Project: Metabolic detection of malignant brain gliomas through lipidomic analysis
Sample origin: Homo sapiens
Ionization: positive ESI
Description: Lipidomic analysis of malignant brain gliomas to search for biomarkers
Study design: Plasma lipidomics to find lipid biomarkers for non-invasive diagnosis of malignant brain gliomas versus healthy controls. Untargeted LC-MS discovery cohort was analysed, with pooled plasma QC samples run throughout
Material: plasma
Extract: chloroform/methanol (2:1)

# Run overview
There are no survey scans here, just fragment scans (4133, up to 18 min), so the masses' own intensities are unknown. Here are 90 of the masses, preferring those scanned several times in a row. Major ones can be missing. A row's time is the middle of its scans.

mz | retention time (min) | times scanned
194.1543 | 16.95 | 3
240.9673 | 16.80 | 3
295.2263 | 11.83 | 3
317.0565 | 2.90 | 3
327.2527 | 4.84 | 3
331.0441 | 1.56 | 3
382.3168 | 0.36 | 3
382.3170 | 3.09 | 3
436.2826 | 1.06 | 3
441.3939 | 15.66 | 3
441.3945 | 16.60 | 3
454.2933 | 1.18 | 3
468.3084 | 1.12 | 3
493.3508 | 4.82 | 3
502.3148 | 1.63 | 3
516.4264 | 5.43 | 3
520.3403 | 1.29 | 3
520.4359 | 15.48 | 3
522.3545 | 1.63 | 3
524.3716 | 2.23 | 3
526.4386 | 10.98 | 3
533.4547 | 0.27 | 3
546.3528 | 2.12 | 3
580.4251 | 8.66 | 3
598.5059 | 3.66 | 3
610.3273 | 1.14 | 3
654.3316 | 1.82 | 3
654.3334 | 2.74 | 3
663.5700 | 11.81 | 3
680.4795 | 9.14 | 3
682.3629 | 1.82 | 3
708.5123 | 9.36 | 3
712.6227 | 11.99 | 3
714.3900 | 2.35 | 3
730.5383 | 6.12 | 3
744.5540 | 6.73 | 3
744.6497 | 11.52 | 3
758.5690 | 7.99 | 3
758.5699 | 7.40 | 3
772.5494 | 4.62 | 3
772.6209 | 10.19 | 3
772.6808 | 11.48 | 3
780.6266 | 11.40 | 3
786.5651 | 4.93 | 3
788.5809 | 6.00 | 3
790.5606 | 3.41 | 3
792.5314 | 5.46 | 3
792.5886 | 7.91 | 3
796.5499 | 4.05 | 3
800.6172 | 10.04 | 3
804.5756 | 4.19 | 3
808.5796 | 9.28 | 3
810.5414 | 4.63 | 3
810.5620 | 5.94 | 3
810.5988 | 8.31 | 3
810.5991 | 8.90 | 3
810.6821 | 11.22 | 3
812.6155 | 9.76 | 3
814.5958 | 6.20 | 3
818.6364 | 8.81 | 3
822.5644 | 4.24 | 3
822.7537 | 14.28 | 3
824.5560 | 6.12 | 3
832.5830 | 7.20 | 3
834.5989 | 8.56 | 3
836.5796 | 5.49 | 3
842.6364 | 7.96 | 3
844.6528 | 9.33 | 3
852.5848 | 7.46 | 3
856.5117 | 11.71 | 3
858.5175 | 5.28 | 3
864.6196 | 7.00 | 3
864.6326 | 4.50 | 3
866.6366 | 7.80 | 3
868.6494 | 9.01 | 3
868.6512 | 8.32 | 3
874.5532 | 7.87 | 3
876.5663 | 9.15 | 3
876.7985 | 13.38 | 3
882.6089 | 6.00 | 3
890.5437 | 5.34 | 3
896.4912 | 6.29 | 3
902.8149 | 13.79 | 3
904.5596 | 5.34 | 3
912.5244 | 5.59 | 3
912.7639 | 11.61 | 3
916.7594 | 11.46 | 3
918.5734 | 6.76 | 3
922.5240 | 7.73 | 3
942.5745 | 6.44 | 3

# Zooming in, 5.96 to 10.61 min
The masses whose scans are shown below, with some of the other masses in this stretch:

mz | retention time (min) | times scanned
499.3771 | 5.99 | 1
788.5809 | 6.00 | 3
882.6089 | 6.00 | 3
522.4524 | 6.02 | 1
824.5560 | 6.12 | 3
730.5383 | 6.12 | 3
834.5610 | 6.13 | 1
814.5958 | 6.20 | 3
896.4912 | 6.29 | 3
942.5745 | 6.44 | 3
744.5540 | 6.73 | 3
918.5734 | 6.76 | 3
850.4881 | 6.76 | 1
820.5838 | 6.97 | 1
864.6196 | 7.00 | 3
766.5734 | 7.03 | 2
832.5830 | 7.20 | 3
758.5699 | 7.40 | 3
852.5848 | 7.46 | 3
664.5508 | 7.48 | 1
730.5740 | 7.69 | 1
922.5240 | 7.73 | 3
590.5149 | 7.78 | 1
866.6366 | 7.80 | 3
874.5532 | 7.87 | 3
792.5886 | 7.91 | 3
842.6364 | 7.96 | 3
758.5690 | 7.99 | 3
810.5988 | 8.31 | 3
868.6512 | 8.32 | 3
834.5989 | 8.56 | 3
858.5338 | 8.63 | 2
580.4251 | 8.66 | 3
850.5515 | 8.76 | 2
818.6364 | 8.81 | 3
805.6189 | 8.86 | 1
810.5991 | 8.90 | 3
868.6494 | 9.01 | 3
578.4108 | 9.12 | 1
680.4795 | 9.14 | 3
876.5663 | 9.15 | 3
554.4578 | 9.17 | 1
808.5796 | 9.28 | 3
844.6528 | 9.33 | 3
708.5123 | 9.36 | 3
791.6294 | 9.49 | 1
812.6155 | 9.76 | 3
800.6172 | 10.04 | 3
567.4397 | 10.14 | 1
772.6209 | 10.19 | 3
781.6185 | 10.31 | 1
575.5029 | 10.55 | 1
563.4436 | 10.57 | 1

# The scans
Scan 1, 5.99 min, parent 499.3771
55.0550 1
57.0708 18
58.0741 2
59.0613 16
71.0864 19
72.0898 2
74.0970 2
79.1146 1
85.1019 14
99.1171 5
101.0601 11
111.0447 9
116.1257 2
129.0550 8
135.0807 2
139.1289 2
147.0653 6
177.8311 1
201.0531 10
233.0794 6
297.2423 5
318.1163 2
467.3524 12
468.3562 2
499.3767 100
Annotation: Neutral losses: CH4O to 467.3524. Low-mass fragments fit 99.1171 C7H15+, 85.1019 C6H13+, 71.0864 C5H11+, 59.0613 C2H7N2+, 57.0708 C4H9+.

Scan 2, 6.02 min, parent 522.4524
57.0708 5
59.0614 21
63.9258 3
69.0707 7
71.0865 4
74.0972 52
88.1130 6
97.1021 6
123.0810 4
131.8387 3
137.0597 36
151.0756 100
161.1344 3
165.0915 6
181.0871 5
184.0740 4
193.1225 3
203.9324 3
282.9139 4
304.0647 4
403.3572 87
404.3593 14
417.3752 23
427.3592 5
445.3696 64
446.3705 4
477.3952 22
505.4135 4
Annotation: Ion formula C32H60NO4+; adduct and structure open. Estimated probability 0.92.

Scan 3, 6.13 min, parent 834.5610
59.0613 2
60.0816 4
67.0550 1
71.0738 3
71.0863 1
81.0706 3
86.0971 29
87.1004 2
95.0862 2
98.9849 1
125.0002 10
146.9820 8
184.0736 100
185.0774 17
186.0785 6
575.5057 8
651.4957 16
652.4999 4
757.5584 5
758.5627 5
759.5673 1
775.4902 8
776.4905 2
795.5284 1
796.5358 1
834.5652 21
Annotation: Ion formula C45H82NNaO9P+; adduct and structure open. This ion alone may not settle the call. Estimated probability 0.92.

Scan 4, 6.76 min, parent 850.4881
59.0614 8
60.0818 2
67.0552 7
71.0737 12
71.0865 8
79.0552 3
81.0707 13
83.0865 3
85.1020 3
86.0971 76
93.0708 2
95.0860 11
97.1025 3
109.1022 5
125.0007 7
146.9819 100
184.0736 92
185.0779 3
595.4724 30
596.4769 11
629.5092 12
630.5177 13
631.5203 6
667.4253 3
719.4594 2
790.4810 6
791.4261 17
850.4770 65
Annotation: Low-mass fragments fit 95.0860 C7H11+, 86.0971 C5H12N+, 81.0707 C6H9+, 71.0865 C5H11+, 59.0614 C2H7N2+.

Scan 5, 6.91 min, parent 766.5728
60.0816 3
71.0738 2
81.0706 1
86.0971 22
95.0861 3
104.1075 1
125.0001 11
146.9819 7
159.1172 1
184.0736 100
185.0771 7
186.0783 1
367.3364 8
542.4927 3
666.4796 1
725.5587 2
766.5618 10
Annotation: Ion formula C44H81NO7P+; adduct and structure open. Estimated probability 0.99. Likely class: Glycerophospholipids.

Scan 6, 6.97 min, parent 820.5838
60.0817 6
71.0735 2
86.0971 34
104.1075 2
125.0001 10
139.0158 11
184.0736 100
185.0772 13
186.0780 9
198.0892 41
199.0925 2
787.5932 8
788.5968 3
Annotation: Ion formula C45H84NNaO8P+; adduct and structure open. Estimated probability 0.93. Likely class: Glycerophospholipids. This ion alone may not settle the call.

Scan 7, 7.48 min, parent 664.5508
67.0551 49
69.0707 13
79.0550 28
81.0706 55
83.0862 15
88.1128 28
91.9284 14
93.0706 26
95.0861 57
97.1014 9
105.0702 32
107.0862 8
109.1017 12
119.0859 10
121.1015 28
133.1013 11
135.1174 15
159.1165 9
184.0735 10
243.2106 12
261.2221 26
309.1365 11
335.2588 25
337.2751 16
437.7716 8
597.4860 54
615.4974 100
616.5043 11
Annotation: Ion formula C40H74NO6+; adduct and structure open. Estimated probability 0.92.

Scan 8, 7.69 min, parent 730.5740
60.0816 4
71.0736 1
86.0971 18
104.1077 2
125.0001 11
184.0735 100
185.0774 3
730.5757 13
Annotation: Ion formula C41H81NO7P+; adduct and structure open. Estimated probability 0.90. Likely class: Glycerophospholipids. This scan alone may not settle the call.

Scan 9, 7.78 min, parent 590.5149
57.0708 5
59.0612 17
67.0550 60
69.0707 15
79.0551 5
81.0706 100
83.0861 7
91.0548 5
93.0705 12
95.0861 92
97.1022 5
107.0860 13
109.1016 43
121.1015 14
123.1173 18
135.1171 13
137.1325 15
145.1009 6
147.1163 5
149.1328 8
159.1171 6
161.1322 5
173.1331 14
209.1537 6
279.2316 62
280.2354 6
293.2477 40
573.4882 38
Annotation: Likely formula C37H64O4 ([M+NH4]+, ion C37H68NO4+). Estimated probability 0.86.

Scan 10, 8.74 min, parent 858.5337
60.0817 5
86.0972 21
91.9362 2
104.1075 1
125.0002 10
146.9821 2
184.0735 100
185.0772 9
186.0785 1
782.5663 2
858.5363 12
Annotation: Low-mass fragments fit 86.0972 C5H12N+, 60.0817 C3H10N+.

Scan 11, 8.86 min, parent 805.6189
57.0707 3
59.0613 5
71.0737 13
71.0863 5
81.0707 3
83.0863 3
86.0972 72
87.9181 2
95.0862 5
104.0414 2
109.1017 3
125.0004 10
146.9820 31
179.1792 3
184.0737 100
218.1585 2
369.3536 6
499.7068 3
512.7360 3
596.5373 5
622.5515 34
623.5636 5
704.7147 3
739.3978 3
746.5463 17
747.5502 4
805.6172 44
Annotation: Ion formula C45H87N2NaO6P+; adduct and structure open. Estimated probability 0.99. Likely class: Sphingolipids.

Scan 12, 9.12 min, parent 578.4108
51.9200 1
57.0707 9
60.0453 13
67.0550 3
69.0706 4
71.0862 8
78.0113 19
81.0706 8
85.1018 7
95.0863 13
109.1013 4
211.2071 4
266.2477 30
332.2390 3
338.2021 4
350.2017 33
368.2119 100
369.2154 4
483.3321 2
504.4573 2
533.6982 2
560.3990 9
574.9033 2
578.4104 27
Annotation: Formula C30H61NO5P2 ([M+H]+), rings plus double bonds: 2. No structure assigned.

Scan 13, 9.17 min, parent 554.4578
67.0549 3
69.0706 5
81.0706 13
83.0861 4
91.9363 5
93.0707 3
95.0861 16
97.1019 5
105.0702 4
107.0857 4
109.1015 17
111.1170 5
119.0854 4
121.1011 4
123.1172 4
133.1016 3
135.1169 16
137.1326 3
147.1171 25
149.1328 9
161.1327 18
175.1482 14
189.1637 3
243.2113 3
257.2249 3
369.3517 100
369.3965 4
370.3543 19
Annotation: Ion formula probably C36H60NO3+. Estimated probability 0.70.

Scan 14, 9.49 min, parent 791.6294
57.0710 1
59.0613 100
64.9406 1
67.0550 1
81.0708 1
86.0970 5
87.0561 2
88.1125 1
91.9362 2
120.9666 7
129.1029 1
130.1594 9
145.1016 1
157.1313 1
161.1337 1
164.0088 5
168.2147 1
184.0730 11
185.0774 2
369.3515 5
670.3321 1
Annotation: Low-mass fragments fit 130.1594 C8H20N+, 59.0613 C2H7N2+.

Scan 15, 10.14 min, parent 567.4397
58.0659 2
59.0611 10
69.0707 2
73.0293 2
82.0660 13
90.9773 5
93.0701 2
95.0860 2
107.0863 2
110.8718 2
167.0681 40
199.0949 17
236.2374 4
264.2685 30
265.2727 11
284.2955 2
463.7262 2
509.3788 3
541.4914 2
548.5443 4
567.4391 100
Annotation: Low-mass fragments fit 107.0863 C8H11+, 82.0660 C5H8N+, 73.0293 C3H5O2+, 69.0707 C5H9+, 59.0611 C2H7N2+.

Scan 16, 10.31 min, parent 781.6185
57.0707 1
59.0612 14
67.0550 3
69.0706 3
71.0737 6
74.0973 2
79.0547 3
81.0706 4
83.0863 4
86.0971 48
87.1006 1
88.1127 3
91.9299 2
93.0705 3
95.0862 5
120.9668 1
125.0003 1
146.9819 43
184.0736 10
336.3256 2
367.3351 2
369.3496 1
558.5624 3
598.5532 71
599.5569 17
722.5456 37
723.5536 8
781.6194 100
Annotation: Fragments: 722.5456 C40H78NNaO6P+, 146.9819 C2H5NaO4P+, 95.0862 C7H11+, 86.0971 C5H12N+, 81.0706 C6H9+, 59.0612 C2H7N2+. [M+Na]+ of SM 38:1;O2, C43H87N2O6P. Estimated probability 0.92.

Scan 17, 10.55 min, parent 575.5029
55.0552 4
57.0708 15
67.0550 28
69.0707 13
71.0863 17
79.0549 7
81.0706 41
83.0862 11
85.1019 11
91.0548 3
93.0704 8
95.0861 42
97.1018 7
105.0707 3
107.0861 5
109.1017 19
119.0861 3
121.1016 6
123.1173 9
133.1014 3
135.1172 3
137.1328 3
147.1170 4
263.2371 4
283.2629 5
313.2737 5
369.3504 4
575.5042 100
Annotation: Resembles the [M+H-H2O]+ spectrum of DG 34:1 (m/z 577.5190); the precursor differs by -H2. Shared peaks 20, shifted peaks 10. Ion formula C37H67O4+. Treat the relationship as a lead only.

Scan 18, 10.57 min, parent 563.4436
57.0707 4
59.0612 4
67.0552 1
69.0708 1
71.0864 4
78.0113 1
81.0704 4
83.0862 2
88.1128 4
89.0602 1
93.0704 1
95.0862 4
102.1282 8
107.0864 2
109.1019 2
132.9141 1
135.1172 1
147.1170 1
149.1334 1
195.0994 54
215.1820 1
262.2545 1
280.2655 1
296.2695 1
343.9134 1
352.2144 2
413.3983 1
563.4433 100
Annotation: Fragment formulas: 195.0994 C9H16NaO3+, 95.0862 C7H11+, 81.0704 C6H9+. Ion formula probably C36H60NaO3+. Estimated probability 0.61.
Candidates for C36H60O3 [M+Na]+, with the chance of each: CC(C)CCCC(C)C1CCC2C3CC=C4CC(OC(=O)CCCCCCCC=O)CCC4(C)C3CCC12C, p=0.34 | CC(=O)CCCCCCC(=O)OC1CCC2(C)C(=CCC3C2CCC2(C)C(C(C)CCCC(C)C)CCC32)C1, p=0.07 | something else, p=0.59

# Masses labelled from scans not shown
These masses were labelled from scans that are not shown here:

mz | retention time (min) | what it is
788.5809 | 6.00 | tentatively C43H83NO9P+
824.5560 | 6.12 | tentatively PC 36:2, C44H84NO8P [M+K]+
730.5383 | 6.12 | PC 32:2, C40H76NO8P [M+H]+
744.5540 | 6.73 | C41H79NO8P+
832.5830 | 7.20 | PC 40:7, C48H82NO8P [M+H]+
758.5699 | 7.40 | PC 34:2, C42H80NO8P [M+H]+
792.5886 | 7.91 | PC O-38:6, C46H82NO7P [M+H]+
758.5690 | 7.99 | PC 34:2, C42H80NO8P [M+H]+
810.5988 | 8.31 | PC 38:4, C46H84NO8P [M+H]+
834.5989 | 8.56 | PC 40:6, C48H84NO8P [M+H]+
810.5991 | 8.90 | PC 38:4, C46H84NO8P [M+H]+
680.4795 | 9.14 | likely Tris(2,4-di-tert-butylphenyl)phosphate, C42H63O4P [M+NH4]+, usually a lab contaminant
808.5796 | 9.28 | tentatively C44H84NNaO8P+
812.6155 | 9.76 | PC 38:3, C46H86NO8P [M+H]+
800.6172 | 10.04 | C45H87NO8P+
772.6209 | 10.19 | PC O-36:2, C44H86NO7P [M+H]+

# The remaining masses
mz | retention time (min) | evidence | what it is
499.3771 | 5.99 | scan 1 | no label
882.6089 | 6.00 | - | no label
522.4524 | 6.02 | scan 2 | C32H60NO4+
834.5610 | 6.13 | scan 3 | probably C45H82NNaO9P+
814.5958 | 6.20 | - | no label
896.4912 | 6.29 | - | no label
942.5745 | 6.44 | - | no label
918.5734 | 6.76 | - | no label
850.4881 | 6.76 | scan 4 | no label
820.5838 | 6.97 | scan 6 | probably C45H84NNaO8P+
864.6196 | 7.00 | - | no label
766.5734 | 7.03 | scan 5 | C44H81NO7P+
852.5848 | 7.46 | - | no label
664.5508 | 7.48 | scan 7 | C40H74NO6+
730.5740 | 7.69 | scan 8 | probably C41H81NO7P+
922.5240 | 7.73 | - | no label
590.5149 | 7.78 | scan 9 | probably C37H64O4 [M+NH4]+
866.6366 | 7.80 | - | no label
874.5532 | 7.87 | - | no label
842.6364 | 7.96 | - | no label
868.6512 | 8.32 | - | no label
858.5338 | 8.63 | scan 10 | no label
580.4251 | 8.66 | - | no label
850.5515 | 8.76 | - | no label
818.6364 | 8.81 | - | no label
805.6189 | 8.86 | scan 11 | C45H87N2NaO6P+
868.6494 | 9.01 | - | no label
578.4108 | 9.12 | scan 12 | probably C30H61NO5P2 [M+H]+
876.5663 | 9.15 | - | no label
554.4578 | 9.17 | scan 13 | tentatively C36H60NO3+
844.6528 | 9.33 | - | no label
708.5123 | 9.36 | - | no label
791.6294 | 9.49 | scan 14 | no label
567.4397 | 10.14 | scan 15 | no label
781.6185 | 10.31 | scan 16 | SM 38:1;O2, C43H87N2O6P [M+Na]+
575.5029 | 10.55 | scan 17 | C37H67O4+
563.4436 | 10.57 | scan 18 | tentatively C36H60NaO3+